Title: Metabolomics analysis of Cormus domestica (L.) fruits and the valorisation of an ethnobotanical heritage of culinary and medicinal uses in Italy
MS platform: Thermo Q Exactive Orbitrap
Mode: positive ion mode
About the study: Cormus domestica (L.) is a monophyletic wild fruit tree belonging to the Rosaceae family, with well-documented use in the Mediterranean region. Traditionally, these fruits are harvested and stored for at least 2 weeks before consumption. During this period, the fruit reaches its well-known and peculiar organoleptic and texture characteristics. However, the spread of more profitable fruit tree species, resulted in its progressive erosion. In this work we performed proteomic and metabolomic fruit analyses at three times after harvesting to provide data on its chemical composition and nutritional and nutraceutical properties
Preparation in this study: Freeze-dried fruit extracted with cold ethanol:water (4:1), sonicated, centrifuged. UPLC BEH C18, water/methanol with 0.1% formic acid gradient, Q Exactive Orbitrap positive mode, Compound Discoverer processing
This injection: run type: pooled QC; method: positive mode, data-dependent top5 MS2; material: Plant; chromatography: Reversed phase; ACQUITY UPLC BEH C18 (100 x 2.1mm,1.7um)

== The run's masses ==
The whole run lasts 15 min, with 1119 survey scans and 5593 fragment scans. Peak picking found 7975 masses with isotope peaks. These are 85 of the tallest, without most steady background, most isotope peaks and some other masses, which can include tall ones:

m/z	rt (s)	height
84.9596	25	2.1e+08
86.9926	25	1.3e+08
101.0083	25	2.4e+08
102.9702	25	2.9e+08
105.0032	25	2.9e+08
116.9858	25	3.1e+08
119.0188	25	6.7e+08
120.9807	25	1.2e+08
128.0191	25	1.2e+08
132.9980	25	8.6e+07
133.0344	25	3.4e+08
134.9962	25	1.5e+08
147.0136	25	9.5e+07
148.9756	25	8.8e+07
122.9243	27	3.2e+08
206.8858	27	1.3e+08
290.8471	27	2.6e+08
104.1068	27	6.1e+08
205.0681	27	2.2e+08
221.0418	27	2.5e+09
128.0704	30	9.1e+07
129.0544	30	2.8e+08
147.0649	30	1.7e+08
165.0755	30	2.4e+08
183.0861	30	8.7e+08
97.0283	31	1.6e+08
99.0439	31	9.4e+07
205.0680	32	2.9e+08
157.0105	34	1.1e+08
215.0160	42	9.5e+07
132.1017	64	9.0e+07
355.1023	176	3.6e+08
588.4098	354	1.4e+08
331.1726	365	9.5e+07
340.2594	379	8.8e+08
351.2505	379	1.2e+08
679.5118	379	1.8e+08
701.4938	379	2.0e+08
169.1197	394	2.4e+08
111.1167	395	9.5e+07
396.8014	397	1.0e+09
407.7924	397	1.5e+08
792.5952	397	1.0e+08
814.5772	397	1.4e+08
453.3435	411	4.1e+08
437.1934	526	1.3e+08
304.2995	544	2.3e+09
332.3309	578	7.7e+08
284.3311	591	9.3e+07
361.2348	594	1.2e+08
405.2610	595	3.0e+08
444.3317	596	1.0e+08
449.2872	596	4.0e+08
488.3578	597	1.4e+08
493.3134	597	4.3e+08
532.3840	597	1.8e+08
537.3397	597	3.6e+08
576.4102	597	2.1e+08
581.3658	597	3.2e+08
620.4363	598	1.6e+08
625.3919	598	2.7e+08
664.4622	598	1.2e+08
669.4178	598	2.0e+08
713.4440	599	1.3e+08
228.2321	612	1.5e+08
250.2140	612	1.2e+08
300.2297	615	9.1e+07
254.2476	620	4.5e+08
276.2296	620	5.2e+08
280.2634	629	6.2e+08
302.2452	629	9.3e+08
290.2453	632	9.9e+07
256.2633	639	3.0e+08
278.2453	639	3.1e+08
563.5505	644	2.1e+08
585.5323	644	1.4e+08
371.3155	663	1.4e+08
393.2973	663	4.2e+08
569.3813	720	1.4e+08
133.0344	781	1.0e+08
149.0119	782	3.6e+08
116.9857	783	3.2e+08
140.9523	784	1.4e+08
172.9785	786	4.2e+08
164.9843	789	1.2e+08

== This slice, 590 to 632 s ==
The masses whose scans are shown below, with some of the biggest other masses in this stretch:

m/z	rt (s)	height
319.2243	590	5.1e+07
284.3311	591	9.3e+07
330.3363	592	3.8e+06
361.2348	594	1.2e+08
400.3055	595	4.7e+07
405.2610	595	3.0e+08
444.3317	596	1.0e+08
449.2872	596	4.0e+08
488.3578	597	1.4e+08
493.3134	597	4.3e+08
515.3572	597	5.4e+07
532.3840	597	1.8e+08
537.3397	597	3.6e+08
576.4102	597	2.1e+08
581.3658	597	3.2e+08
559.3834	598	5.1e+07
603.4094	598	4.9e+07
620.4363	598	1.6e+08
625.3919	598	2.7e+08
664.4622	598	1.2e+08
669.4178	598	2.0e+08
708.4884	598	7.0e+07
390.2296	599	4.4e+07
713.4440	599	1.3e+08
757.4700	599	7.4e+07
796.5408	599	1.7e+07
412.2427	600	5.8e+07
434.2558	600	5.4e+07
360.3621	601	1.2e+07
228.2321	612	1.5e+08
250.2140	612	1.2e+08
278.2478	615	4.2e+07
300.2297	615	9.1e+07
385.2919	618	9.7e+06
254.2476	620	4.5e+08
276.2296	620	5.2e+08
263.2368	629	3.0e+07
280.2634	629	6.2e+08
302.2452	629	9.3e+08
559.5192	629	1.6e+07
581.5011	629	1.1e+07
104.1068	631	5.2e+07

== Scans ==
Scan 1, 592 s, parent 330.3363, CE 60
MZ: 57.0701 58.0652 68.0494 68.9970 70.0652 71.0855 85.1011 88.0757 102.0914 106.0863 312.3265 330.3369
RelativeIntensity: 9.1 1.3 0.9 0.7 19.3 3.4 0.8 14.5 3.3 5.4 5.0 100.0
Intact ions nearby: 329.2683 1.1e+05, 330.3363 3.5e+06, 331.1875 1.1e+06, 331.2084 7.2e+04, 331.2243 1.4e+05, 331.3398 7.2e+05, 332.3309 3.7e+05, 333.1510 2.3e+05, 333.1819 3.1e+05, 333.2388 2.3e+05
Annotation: The ion is C20H44NO2+. (p = 1.00).
Annotated peaks: 57.0701 C4H9+; 71.0855 C5H11+; 85.1011 C6H13+; 312.3265 C20H42NO+ (loss of H2O); 330.3369 C20H44NO2+ precursor

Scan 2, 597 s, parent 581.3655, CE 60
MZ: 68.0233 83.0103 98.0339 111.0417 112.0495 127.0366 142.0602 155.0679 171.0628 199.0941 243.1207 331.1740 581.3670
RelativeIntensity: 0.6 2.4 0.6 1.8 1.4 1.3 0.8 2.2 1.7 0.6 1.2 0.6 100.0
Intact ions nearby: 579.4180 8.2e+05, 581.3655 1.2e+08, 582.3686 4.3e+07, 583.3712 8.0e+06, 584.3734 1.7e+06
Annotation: C30H54NaO9+; most likely C30H54O9 as [M+Na]+. No structure assigned. (p = 0.95).
Annotated peaks: 83.0103 C2H4NaO2+; 111.0417 C4H8NaO2+; 127.0366 C4H8NaO3+; 155.0679 C6H12NaO3+; 171.0628 C6H12NaO4+; 199.0941 C8H16NaO4+; 243.1207 C10H20NaO5+; 581.3670 C30H54NaO9+ precursor
Ranked candidates for C30H54O9 [M+Na]+: 49% Anapoe-X-114, CC(C)(C)CC(C)(C)c1ccc(OCCOCCOCCOCCOCCOCCOCCOCCO)cc1; 18% CCCCCCCCc1ccc(OCCOCCOCCOCCOCCOCCOCCOCCO)cc1; 33% not listed

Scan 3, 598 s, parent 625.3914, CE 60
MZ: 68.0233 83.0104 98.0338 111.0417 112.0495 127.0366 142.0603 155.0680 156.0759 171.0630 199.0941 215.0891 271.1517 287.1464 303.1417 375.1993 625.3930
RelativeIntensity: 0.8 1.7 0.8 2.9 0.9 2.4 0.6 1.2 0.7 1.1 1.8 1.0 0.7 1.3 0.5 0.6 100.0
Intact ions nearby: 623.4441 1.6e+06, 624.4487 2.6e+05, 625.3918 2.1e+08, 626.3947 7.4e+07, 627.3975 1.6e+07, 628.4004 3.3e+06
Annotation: C32H58NaO10+; most likely C32H58O10 as [M+Na]+. No structure assigned. (p = 0.95). Likely class: Benzene and substituted derivatives.
Annotated peaks: 83.0104 C2H4NaO2+; 111.0417 C4H8NaO2+; 127.0366 C4H8NaO3+; 155.0680 C6H12NaO3+; 171.0630 C6H12NaO4+; 199.0941 C8H16NaO4+; 215.0891 C8H16NaO5+; 271.1517 C12H24NaO5+; 287.1464 C12H24NaO6+; 303.1417 C12H24NaO7+; 375.1993 C16H32NaO8+; 625.3930 C32H58NaO10+ precursor
Ranked candidates for C32H58O10 [M+Na]+: 48% Igepal CA, CC(C)(C)CC(C)(C)c1ccc(OCCOCCOCCOCCOCCOCCOCCOCCOCCO)cc1; 4% CCCCCCCCc1ccccc1OCCOCCOCCOCCOCCOCCOCCOCCOCCO; 48% not listed

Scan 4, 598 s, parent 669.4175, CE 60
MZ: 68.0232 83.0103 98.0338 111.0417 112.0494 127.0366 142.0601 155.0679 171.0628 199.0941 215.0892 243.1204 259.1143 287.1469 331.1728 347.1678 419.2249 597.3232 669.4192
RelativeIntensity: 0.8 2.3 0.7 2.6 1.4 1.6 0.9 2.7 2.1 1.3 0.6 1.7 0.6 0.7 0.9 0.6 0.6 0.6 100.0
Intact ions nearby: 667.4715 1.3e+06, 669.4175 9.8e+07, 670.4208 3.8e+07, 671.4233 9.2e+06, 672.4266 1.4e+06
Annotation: C34H62NaO11+; most likely C34H62O11 as [M+Na]+. No structure assigned. (p = 0.99). Likely class: Benzene and substituted derivatives.
Annotated peaks: 83.0103 C2H4NaO2+; 111.0417 C4H8NaO2+; 127.0366 C4H8NaO3+; 155.0679 C6H12NaO3+; 171.0628 C6H12NaO4+; 199.0941 C8H16NaO4+; 215.0892 C8H16NaO5+; 243.1204 C10H20NaO5+; 287.1469 C12H24NaO6+; 331.1728 C14H28NaO7+; 347.1678 C14H28NaO8+; 419.2249 C18H36NaO9+; 597.3232 C29H50NaO11+ (loss of C5H12); 669.4192 C34H62NaO11+ precursor
Ranked candidates for C34H62O11 [M+Na]+: 49% Oxtoxynol-10, CC(C)(C)CC(C)(C)c1ccc(OCCOCCOCCOCCOCCOCCOCCOCCOCCOCCO)cc1; 5% CC(C)(C)CC(C)(C)c1ccccc1OCCOCCOCCOCCOCCOCCOCCOCCOCCOCCO; 4% CCOC(COCCOCCOCCOCCOCCOCCOCCOCCO)Oc1ccc(C(C)(C)CC(C)(C)C)cc1; 4% CC(C)(C)c1ccc(OCCOCCOCCOCCOCCOCCOCCOCCOCCOCCO)c(C(C)(C)C)c1; 38% not listed

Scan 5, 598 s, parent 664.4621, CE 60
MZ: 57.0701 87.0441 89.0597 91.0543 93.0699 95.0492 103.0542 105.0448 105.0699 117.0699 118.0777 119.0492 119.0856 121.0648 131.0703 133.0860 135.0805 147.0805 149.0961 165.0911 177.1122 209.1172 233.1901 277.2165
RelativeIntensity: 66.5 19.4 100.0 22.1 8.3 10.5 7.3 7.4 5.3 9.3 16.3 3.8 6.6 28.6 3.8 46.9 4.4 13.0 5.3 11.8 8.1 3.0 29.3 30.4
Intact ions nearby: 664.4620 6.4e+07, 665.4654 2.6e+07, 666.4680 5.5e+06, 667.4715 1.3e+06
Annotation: Appears at about the same time as scan 4, and the two masses fit one molecule, C34H62O11, as [M+Na]+ there and [M+NH4]+ here. The ion is then C34H66NO11+.
Annotated peaks: 57.0701 C4H9+; 87.0441 C4H7O2+; 89.0597 C4H9O2+; 91.0543 C7H7+; 93.0699 C7H9+; 95.0492 C6H7O+; 103.0542 C8H7+; 105.0699 C8H9+; 117.0699 C9H9+; 118.0777 C9H10+•; 119.0856 C9H11+; 121.0648 C8H9O+; 133.0860 C6H13O3+; 135.0805 C9H11O+; 147.0805 C10H11O+; 149.0961 C10H13O+; 165.0911 C10H13O2+; 177.1122 C8H17O4+; 233.1901 C16H25O+; 277.2165 C18H29O2+
Ranked candidates for C34H62O11 [M+NH4]+: 48% Oxtoxynol-10, CC(C)(C)CC(C)(C)c1ccc(OCCOCCOCCOCCOCCOCCOCCOCCOCCOCCO)cc1; 10% CCCCCCCCc1ccc(OCCOCCOCCOCCOCCOCCOCCOCCOCCOCCO)cc1; 42% not listed

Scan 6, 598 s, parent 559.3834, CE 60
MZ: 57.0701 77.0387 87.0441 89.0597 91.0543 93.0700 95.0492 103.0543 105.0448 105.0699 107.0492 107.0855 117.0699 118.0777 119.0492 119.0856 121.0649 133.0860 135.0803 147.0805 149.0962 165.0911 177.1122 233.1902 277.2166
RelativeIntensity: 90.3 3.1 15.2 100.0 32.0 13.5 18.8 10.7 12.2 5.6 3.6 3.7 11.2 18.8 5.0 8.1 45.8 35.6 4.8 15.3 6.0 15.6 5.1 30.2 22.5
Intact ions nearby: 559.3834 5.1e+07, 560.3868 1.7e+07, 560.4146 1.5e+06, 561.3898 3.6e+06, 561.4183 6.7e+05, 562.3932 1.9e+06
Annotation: Comes out with scan 2, and together they fit one molecule, C30H54O9, as [M+Na]+ there and [M+H]+ here. [M+H]+ of C30H54O9; best candidate, uncertain: Anapoe-X-114, CC(C)(C)CC(C)(C)c1ccc(OCCOCCOCCOCCOCCOCCOCCOCCO)cc1. (p = 0.68). Likely class: Benzene and substituted derivatives.
Annotated peaks: 57.0701 C4H9+; 87.0441 C4H7O2+; 89.0597 C4H9O2+; 91.0543 C7H7+; 93.0700 C7H9+; 95.0492 C6H7O+; 103.0543 C8H7+; 105.0699 C8H9+; 117.0699 C9H9+; 118.0777 C9H10+•; 119.0492 C8H7O+; 119.0856 C9H11+; 121.0649 C8H9O+; 133.0860 C6H13O3+; 135.0803 C9H11O+; 147.0805 C10H11O+; 149.0962 C10H13O+; 165.0911 C10H13O2+; 177.1122 C8H17O4+; 233.1902 C16H25O+; 277.2166 C18H29O2+
Ranked candidates for C30H54O9 [M+H]+: 68% Anapoe-X-114, CC(C)(C)CC(C)(C)c1ccc(OCCOCCOCCOCCOCCOCCOCCOCCO)cc1; 32% not listed

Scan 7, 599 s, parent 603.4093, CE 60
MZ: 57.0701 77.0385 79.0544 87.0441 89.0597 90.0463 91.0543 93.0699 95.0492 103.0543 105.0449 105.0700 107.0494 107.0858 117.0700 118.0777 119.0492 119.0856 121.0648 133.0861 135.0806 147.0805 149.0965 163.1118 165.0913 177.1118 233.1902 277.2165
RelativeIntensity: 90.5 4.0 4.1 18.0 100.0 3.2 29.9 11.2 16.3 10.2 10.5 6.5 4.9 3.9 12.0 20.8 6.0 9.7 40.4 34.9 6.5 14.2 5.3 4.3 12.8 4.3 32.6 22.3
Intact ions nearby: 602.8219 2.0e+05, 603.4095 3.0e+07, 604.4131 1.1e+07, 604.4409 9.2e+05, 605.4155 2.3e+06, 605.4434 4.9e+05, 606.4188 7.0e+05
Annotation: Elutes with scan 3, and together they fit one molecule, C32H58O10, as [M+Na]+ there and [M+H]+ here. [M+H]+ of C32H58O10; best candidate, uncertain: Igepal CA, CC(C)(C)CC(C)(C)c1ccc(OCCOCCOCCOCCOCCOCCOCCOCCOCCO)cc1. (p = 0.55). Likely class: Benzene and substituted derivatives.
Annotated peaks: 57.0701 C4H9+; 77.0385 C6H5+; 79.0544 C6H7+; 87.0441 C4H7O2+; 89.0597 C4H9O2+; 91.0543 C7H7+; 93.0699 C7H9+; 95.0492 C6H7O+; 103.0543 C8H7+; 105.0700 C8H9+; 107.0494 C7H7O+; 117.0700 C9H9+; 118.0777 C9H10+•; 119.0492 C8H7O+; 119.0856 C9H11+; 121.0648 C8H9O+; 133.0861 C6H13O3+; 135.0806 C9H11O+; 147.0805 C10H11O+; 149.0965 C10H13O+; 163.1118 C11H15O+; 165.0913 C10H13O2+; 177.1118 C8H17O4+; 233.1902 C16H25O+; 277.2165 C18H29O2+
Ranked candidates for C32H58O10 [M+H]+: 55% Igepal CA, CC(C)(C)CC(C)(C)c1ccc(OCCOCCOCCOCCOCCOCCOCCOCCOCCO)cc1; 45% not listed

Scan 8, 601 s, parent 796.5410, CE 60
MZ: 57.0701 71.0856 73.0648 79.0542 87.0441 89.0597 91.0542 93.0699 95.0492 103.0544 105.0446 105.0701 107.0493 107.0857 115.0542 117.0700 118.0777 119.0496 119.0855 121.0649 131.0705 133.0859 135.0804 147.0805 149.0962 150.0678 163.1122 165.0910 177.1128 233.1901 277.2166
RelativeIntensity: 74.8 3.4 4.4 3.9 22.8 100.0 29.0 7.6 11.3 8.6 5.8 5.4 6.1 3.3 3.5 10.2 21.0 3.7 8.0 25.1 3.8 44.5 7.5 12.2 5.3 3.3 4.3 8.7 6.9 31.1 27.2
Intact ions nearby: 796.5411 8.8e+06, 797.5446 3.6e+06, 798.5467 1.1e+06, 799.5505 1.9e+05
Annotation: C40H78NO14+; most likely C40H74O14 as [M+NH4]+. No structure assigned. (p = 0.94). Likely class: Benzene and substituted derivatives.
Annotated peaks: 57.0701 C4H9+; 73.0648 C4H9O+; 87.0441 C4H7O2+; 89.0597 C4H9O2+; 91.0542 C7H7+; 93.0699 C7H9+; 95.0492 C6H7O+; 103.0544 C8H7+; 105.0701 C8H9+; 107.0493 C7H7O+; 117.0700 C9H9+; 118.0777 C9H10+•; 119.0855 C9H11+; 121.0649 C8H9O+; 133.0859 C6H13O3+; 135.0804 C9H11O+; 147.0805 C10H11O+; 149.0962 C10H13O+; 163.1122 C11H15O+; 165.0910 C10H13O2+; 177.1128 C8H17O4+; 233.1901 C16H25O+; 277.2166 C18H29O2+
Ranked candidates for C40H74O14 [M+NH4]+: 48% Triton X-100.13, CC(C)(C)CC(C)(C)c1ccc(OCCOCCOCCOCCOCCOCCOCCOCCOCCOCCOCCOCCOCCO)cc1; 15% CCCCCCCCc1ccc(OCCOCCOCCOCCOCCOCCOCCOCCOCCOCCOCCOCCOCCO)cc1; 37% not listed

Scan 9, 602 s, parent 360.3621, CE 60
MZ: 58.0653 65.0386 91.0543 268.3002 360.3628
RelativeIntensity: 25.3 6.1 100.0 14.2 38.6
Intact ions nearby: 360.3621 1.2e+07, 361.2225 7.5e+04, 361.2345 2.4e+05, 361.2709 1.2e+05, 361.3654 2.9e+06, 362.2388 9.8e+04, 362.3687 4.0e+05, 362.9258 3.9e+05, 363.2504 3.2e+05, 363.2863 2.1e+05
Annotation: Cetalkonium, CCCCCCCCCCCCCCCC[N+](C)(C)Cc1ccccc1 or a close isomer (C25H46N, [M]+). (p = 0.97). Likely class: Benzene and substituted derivatives.
Annotated peaks: 58.0653 C3H8N+; 65.0386 C5H5+; 91.0543 C7H7+; 268.3002 C18H38N+ (loss of C7H8); 360.3628 C25H46N+ precursor

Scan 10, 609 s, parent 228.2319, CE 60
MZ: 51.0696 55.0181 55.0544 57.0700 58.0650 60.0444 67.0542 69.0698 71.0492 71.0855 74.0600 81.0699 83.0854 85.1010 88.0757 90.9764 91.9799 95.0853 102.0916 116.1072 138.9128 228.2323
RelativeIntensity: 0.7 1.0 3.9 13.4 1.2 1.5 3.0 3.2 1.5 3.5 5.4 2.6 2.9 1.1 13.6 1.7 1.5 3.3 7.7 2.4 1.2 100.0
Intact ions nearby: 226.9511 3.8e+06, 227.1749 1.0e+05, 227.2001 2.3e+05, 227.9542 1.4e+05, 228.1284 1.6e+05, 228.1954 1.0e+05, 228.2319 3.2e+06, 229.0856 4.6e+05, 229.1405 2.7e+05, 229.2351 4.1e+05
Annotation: Tetradecanamide, CCCCCCCCCCCCCC(N)=O or a close isomer (C14H29NO, [M+H]+). (p = 0.90). Likely class: Fatty Acyls.
Annotated peaks: 55.0181 C3H3O+; 55.0544 C4H7+; 57.0700 C4H9+; 58.0650 C3H8N+; 60.0444 C2H6NO+; 67.0542 C5H7+; 69.0698 C5H9+; 71.0492 C4H7O+; 71.0855 C5H11+; 74.0600 C3H8NO+; 81.0699 C6H9+; 83.0854 C6H11+; 85.1010 C6H13+; 88.0757 C4H10NO+; 95.0853 C7H11+; 102.0916 C5H12NO+; 116.1072 C6H14NO+; 228.2323 C14H30NO+ precursor

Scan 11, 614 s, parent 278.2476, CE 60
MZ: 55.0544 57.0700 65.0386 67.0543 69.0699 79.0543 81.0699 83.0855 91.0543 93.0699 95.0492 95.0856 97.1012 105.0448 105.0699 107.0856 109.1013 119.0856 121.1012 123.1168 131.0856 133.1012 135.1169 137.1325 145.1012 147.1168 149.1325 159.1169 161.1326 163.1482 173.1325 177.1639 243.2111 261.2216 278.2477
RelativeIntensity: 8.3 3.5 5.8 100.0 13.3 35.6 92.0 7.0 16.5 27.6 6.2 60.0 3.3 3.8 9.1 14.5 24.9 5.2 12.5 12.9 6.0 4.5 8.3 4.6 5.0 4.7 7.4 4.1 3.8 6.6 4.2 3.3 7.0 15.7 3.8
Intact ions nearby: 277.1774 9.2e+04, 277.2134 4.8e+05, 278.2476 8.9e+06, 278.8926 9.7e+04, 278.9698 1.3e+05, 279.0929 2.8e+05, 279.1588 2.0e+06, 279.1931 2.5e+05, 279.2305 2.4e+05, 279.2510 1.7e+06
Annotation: The ion is C18H32NO+. (p = 0.98). Likely class: Fatty Acyls.
Annotated peaks: 55.0544 C4H7+; 65.0386 C5H5+; 67.0543 C5H7+; 69.0699 C5H9+; 79.0543 C6H7+; 81.0699 C6H9+; 83.0855 C6H11+; 91.0543 C7H7+; 93.0699 C7H9+; 95.0492 C6H7O+; 95.0856 C7H11+; 105.0699 C8H9+; 107.0856 C8H11+; 109.1013 C8H13+; 119.0856 C9H11+; 121.1012 C9H13+; 123.1168 C9H15+; 131.0856 C10H11+; 133.1012 C10H13+; 135.1169 C10H15+; 137.1325 C10H17+; 145.1012 C11H13+; 147.1168 C11H15+; 149.1325 C11H17+; 163.1482 C12H19+; 243.2111 C18H27+ (loss of H2O + NH3); 261.2216 C18H29O+ (loss of NH3); 278.2477 C18H32NO+ precursor

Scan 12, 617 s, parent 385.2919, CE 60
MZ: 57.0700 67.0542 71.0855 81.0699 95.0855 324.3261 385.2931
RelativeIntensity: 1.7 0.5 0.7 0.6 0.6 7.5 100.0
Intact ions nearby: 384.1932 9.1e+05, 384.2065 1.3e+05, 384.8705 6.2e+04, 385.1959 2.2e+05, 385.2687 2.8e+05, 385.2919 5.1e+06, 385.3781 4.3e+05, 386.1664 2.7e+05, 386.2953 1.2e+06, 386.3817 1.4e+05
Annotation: Small ions: 95.0855 C7H11+, 81.0699 C6H9+, 71.0855 C5H11+, 67.0542 C5H7+, 57.0700 C4H9+.

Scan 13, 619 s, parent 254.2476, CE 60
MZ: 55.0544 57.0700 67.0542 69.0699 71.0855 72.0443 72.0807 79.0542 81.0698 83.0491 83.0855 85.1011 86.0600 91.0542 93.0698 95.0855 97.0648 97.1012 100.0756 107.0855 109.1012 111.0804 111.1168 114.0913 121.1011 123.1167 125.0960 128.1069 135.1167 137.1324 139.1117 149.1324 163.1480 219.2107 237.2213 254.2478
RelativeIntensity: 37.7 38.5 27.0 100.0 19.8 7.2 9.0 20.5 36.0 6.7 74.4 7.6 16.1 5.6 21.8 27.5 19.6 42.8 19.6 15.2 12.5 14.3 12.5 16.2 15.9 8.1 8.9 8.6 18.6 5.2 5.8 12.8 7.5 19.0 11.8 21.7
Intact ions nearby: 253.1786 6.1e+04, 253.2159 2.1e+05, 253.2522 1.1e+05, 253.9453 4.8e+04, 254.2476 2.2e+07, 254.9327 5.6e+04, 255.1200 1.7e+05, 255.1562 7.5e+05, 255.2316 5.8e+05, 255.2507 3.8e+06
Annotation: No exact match. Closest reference: FA 18:1 amide ([M+H]+ 282.2791), shifted by -28.0313 (-C2H4). Formula C16H31NO, [M+H]+. Reads as C2H4 fewer (chain two carbons shorter).
Annotated peaks: 55.0544 C4H7+; 57.0700 C4H9+; 67.0542 C5H7+; 69.0699 C5H9+; 71.0855 C5H11+; 72.0443 C3H6NO+; 72.0807 C4H10N+; 79.0542 C6H7+; 81.0698 C6H9+; 83.0491 C5H7O+; 83.0855 C6H11+; 85.1011 C6H13+; 86.0600 C4H8NO+; 91.0542 C7H7+; 93.0698 C7H9+; 95.0855 C7H11+; 97.0648 C6H9O+; 97.1012 C7H13+; 100.0756 C5H10NO+; 107.0855 C8H11+; 109.1012 C8H13+; 111.0804 C7H11O+; 111.1168 C8H15+; 114.0913 C6H12NO+; 121.1011 C9H13+; 123.1167 C9H15+; 125.0960 C8H13O+; 128.1069 C7H14NO+; 135.1167 C10H15+; 139.1117 C9H15O+; 219.2107 C16H27+ (loss of H2O + NH3); 237.2213 C16H29O+ (loss of NH3); 254.2478 C16H32NO+ precursor

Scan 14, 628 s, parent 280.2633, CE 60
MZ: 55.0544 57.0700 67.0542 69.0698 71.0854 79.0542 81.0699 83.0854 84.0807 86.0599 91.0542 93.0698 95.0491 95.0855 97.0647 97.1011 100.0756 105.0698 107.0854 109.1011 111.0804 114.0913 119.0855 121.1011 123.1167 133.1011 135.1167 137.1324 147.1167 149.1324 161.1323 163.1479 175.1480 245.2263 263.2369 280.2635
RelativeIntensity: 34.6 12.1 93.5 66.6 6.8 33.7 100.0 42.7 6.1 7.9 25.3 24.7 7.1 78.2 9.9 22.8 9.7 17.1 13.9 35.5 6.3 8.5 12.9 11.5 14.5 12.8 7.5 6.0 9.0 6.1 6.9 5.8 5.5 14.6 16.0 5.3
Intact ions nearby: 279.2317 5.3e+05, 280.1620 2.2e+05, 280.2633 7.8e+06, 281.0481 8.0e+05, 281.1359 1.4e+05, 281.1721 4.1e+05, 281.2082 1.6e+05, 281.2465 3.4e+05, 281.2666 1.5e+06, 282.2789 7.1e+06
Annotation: The ion is C18H34NO+. (p = 1.00). Likely class: Fatty Acyls.
Annotated peaks: 55.0544 C4H7+; 57.0700 C4H9+; 67.0542 C5H7+; 69.0698 C5H9+; 71.0854 C5H11+; 79.0542 C6H7+; 81.0699 C6H9+; 83.0854 C6H11+; 84.0807 C5H10N+; 86.0599 C4H8NO+; 91.0542 C7H7+; 93.0698 C7H9+; 95.0491 C6H7O+; 95.0855 C7H11+; 97.0647 C6H9O+; 97.1011 C7H13+; 100.0756 C5H10NO+; 105.0698 C8H9+; 107.0854 C8H11+; 109.1011 C8H13+; 111.0804 C7H11O+; 114.0913 C6H12NO+; 119.0855 C9H11+; 121.1011 C9H13+; 123.1167 C9H15+; 133.1011 C10H13+; 135.1167 C10H15+; 137.1324 C10H17+; 147.1167 C11H15+; 149.1324 C11H17+; 163.1479 C12H19+; 245.2263 C18H29+ (loss of H2O + NH3); 263.2369 C18H31O+ (loss of NH3); 280.2635 C18H34NO+ precursor

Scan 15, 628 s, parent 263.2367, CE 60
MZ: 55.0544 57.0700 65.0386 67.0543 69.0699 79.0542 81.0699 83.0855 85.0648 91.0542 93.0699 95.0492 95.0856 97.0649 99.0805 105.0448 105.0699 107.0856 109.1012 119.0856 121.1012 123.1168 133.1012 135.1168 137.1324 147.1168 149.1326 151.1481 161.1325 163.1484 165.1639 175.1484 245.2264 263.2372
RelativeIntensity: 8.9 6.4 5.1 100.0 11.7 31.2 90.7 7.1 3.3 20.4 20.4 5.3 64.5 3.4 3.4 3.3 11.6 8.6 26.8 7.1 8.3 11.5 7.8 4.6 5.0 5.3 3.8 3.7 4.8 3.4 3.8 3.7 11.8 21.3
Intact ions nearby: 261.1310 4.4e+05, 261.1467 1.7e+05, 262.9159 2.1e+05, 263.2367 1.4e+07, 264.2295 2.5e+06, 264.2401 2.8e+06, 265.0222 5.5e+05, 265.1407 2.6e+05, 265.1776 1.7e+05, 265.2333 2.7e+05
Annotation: Appears at about the same time as scan 14, and together they fit one molecule, C18H33NO, as [M+H]+ there and [M+H-NH3]+ here. That would make the ion C18H31O+.
Annotated peaks: 55.0544 C4H7+; 57.0700 C4H9+; 65.0386 C5H5+; 67.0543 C5H7+; 69.0699 C5H9+; 79.0542 C6H7+; 81.0699 C6H9+; 83.0855 C6H11+; 91.0542 C7H7+; 93.0699 C7H9+; 95.0492 C6H7O+; 95.0856 C7H11+; 105.0699 C8H9+; 107.0856 C8H11+; 109.1012 C8H13+; 119.0856 C9H11+; 121.1012 C9H13+; 123.1168 C9H15+; 133.1012 C10H13+; 135.1168 C10H15+; 137.1324 C10H17+; 147.1168 C11H15+; 161.1325 C12H17+; 245.2264 C18H29+ (loss of H2O); 263.2372 C18H31O+ precursor

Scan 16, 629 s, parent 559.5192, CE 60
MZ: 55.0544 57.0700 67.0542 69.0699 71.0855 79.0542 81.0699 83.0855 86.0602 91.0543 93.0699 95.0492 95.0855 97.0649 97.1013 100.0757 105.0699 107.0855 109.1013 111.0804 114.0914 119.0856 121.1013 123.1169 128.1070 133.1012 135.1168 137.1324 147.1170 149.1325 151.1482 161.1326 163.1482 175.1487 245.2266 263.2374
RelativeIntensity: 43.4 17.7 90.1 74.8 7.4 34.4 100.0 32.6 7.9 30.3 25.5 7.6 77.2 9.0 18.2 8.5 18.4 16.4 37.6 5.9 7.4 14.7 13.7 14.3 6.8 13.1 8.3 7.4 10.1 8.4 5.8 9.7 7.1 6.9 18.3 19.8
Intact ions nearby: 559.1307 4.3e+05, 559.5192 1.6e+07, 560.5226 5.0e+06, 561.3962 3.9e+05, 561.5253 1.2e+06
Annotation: Appears at about the same time as scan 14, and together they fit one molecule, C18H33NO, as [M+H]+ there and [2M+H]+ here. So this ion is probably C36H67N2O2+.
Annotated peaks: 55.0544 C4H7+; 57.0700 C4H9+; 67.0542 C5H7+; 69.0699 C5H9+; 71.0855 C5H11+; 79.0542 C6H7+; 81.0699 C6H9+; 83.0855 C6H11+; 86.0602 C4H8NO+; 91.0543 C7H7+; 93.0699 C7H9+; 95.0492 C6H7O+; 95.0855 C7H11+; 97.0649 C6H9O+; 97.1013 C7H13+; 100.0757 C5H10NO+; 105.0699 C8H9+; 107.0855 C8H11+; 109.1013 C8H13+; 111.0804 C7H11O+; 114.0914 C6H12NO+; 119.0856 C9H11+; 121.1013 C9H13+; 123.1169 C9H15+; 128.1070 C7H14NO+; 133.1012 C10H13+; 135.1168 C10H15+; 137.1324 C10H17+; 147.1170 C11H15+; 149.1325 C11H17+; 151.1482 C11H19+; 161.1326 C12H17+; 163.1482 C12H19+; 175.1487 C13H19+; 245.2266 C18H29+; 263.2374 C18H31O+

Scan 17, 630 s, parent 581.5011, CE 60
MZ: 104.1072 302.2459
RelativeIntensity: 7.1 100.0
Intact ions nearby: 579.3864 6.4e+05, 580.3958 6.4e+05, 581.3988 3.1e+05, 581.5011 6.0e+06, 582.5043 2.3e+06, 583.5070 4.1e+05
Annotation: Elutes with scan 14, and together they fit one molecule, C18H33NO, as [M+H]+ there and [2M+Na]+ here. The ion is then C36H66N2NaO2+.
Annotated peaks: 104.1072 C5H14NO+; 302.2459 C18H33NNaO+

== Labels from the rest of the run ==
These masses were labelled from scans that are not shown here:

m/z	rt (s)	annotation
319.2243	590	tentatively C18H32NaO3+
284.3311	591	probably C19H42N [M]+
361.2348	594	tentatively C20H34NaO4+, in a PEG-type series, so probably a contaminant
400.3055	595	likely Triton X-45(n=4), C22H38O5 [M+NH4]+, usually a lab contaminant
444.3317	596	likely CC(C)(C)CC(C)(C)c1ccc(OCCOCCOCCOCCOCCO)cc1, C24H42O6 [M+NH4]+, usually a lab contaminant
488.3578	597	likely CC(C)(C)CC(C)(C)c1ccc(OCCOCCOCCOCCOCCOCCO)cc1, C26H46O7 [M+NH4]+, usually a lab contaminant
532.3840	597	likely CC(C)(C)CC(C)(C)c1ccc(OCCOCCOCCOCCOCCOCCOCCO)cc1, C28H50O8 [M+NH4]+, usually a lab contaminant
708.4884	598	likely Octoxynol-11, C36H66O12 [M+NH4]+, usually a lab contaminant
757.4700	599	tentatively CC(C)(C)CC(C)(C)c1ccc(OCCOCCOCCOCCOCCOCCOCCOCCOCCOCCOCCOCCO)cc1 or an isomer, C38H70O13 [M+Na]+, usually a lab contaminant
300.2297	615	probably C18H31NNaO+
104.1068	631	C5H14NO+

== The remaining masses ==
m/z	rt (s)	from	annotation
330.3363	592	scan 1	C20H44NO2+
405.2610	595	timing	probably [M+Na]+ of the molecule that gives 400.3055 (likely Triton X-45(n=4)), usually a lab contaminant
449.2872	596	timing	probably [M+Na]+ of the molecule that gives 444.3317 (likely CC(C)(C)CC(C)(C)c1ccc(OCCOCCOCCOCCOCCO)cc1), usually a lab contaminant
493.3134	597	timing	probably [M+Na]+ of the molecule that gives 488.3578 (C26H46O7), usually a lab contaminant
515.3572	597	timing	probably [M+H]+ of the molecule that gives 532.3840 (C28H50O8), usually a lab contaminant
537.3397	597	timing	probably [M+Na]+ of the molecule that gives 532.3840 (C28H50O8), usually a lab contaminant
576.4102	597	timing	probably [M+NH4]+ of the molecule that gives 559.3834 (tentatively Anapoe-X-114), usually a lab contaminant
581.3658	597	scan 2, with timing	probably [M+Na]+ of the molecule that gives 559.3834 (tentatively Anapoe-X-114), usually a lab contaminant
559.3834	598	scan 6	tentatively Anapoe-X-114, C30H54O9 [M+H]+, usually a lab contaminant
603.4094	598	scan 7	tentatively Igepal CA, C32H58O10 [M+H]+, usually a lab contaminant
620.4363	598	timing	probably [M+NH4]+ of the molecule that gives 603.4094 (tentatively Igepal CA), usually a lab contaminant
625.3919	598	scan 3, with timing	probably [M+Na]+ of the molecule that gives 603.4094 (tentatively Igepal CA), usually a lab contaminant
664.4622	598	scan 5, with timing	probably [M+NH4]+ of the molecule that gives 669.4178 (C34H62O11), in a PEG-type series, so probably a contaminant
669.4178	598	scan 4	probably C34H62O11 [M+Na]+, in a PEG-type series, so probably a contaminant
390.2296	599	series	probably a PEG-type polymer or detergent, one of a series with steps of C2H4O
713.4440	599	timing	probably [M+Na]+ of the molecule that gives 708.4884 (likely Octoxynol-11), usually a lab contaminant
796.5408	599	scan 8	probably C40H74O14 [M+NH4]+, in a PEG-type series, so probably a contaminant
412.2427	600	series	probably a PEG-type polymer or detergent, one of a series with steps of C2H4O
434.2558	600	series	probably a PEG-type polymer or detergent, one of a series with steps of C2H4O
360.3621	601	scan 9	Cetalkonium or an isomer, C25H46N [M]+, usually a lab contaminant
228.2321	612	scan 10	Tetradecanamide or an isomer, C14H29NO [M+H]+, usually a lab contaminant
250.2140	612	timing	probably [M+Na]+ of the molecule that gives 228.2321 (Tetradecanamide or an isomer), usually a lab contaminant
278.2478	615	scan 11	C18H32NO+
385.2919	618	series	probably a PEG-type polymer or detergent, one of a series with steps of C2H4O
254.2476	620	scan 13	probably C16H31NO [M+H]+
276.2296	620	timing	probably [M+Na]+ of the molecule that gives 254.2476 (C16H31NO)
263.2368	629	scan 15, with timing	probably [M+H-NH3]+ of the molecule that gives 280.2634 (C18H33NO)
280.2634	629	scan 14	C18H34NO+, which with 302.2452, 559.5192, 581.5011 and 263.2368 fits [M+H]+ of C18H33NO
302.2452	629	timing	probably [M+Na]+ of the molecule that gives 280.2634 (C18H33NO)
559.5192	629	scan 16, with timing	probably [2M+H]+ of the molecule that gives 280.2634 (C18H33NO)
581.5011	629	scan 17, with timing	probably [2M+Na]+ of the molecule that gives 280.2634 (C18H33NO)

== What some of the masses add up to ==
- At 595 s, 2 masses probably come from one molecule, likely Triton X-45(n=4) (C22H38O5), usually a lab contaminant: 400.3055 [M+NH4]+ and 405.2610 [M+Na]+.
- At 596 s, 2 masses probably come from one molecule, likely CC(C)(C)CC(C)(C)c1ccc(OCCOCCOCCOCCOCCO)cc1 (C24H42O6), usually a lab contaminant: 444.3317 [M+NH4]+ and 449.2872 [M+Na]+.
- At 597 s, 2 masses probably come from one molecule, likely CC(C)(C)CC(C)(C)c1ccc(OCCOCCOCCOCCOCCOCCO)cc1 (C26H46O7), usually a lab contaminant: 488.3578 [M+NH4]+ and 493.3134 [M+Na]+.
- At 597 s, 3 masses probably come from one molecule, likely CC(C)(C)CC(C)(C)c1ccc(OCCOCCOCCOCCOCCOCCOCCO)cc1 (C28H50O8), usually a lab contaminant: 532.3840 [M+NH4]+, 515.3572 [M+H]+ and 537.3397 [M+Na]+.
- At 598 s, 2 masses probably come from one molecule, likely Octoxynol-11 (C36H66O12), usually a lab contaminant: 708.4884 [M+NH4]+ and 713.4440 [M+Na]+.
- At 598 s, 3 masses probably come from one molecule, tentatively Anapoe-X-114 (C30H54O9), usually a lab contaminant: 559.3834 [M+H]+, 581.3658 [M+Na]+ and 576.4102 [M+NH4]+.
- At 598 s, 3 masses probably come from one molecule, tentatively Igepal CA (C32H58O10), usually a lab contaminant: 603.4094 [M+H]+, 625.3919 [M+Na]+ and 620.4363 [M+NH4]+.
- At 598 s, 2 masses probably come from one molecule, C34H62O11, in a PEG-type series, so probably a contaminant: 669.4178 [M+Na]+ and 664.4622 [M+NH4]+.
- At 612 s, 2 masses probably come from one molecule, Tetradecanamide or an isomer (C14H29NO), usually a lab contaminant: 228.2321 [M+H]+ and 250.2140 [M+Na]+.
- At 620 s, 2 masses probably come from one molecule, C16H31NO: 254.2476 [M+H]+ and 276.2296 [M+Na]+.
- At 629 s, 5 masses probably come from one molecule, C18H33NO: 280.2634 [M+H]+, 302.2452 [M+Na]+, 559.5192 [2M+H]+, 581.5011 [2M+Na]+ and 263.2368 [M+H-NH3]+.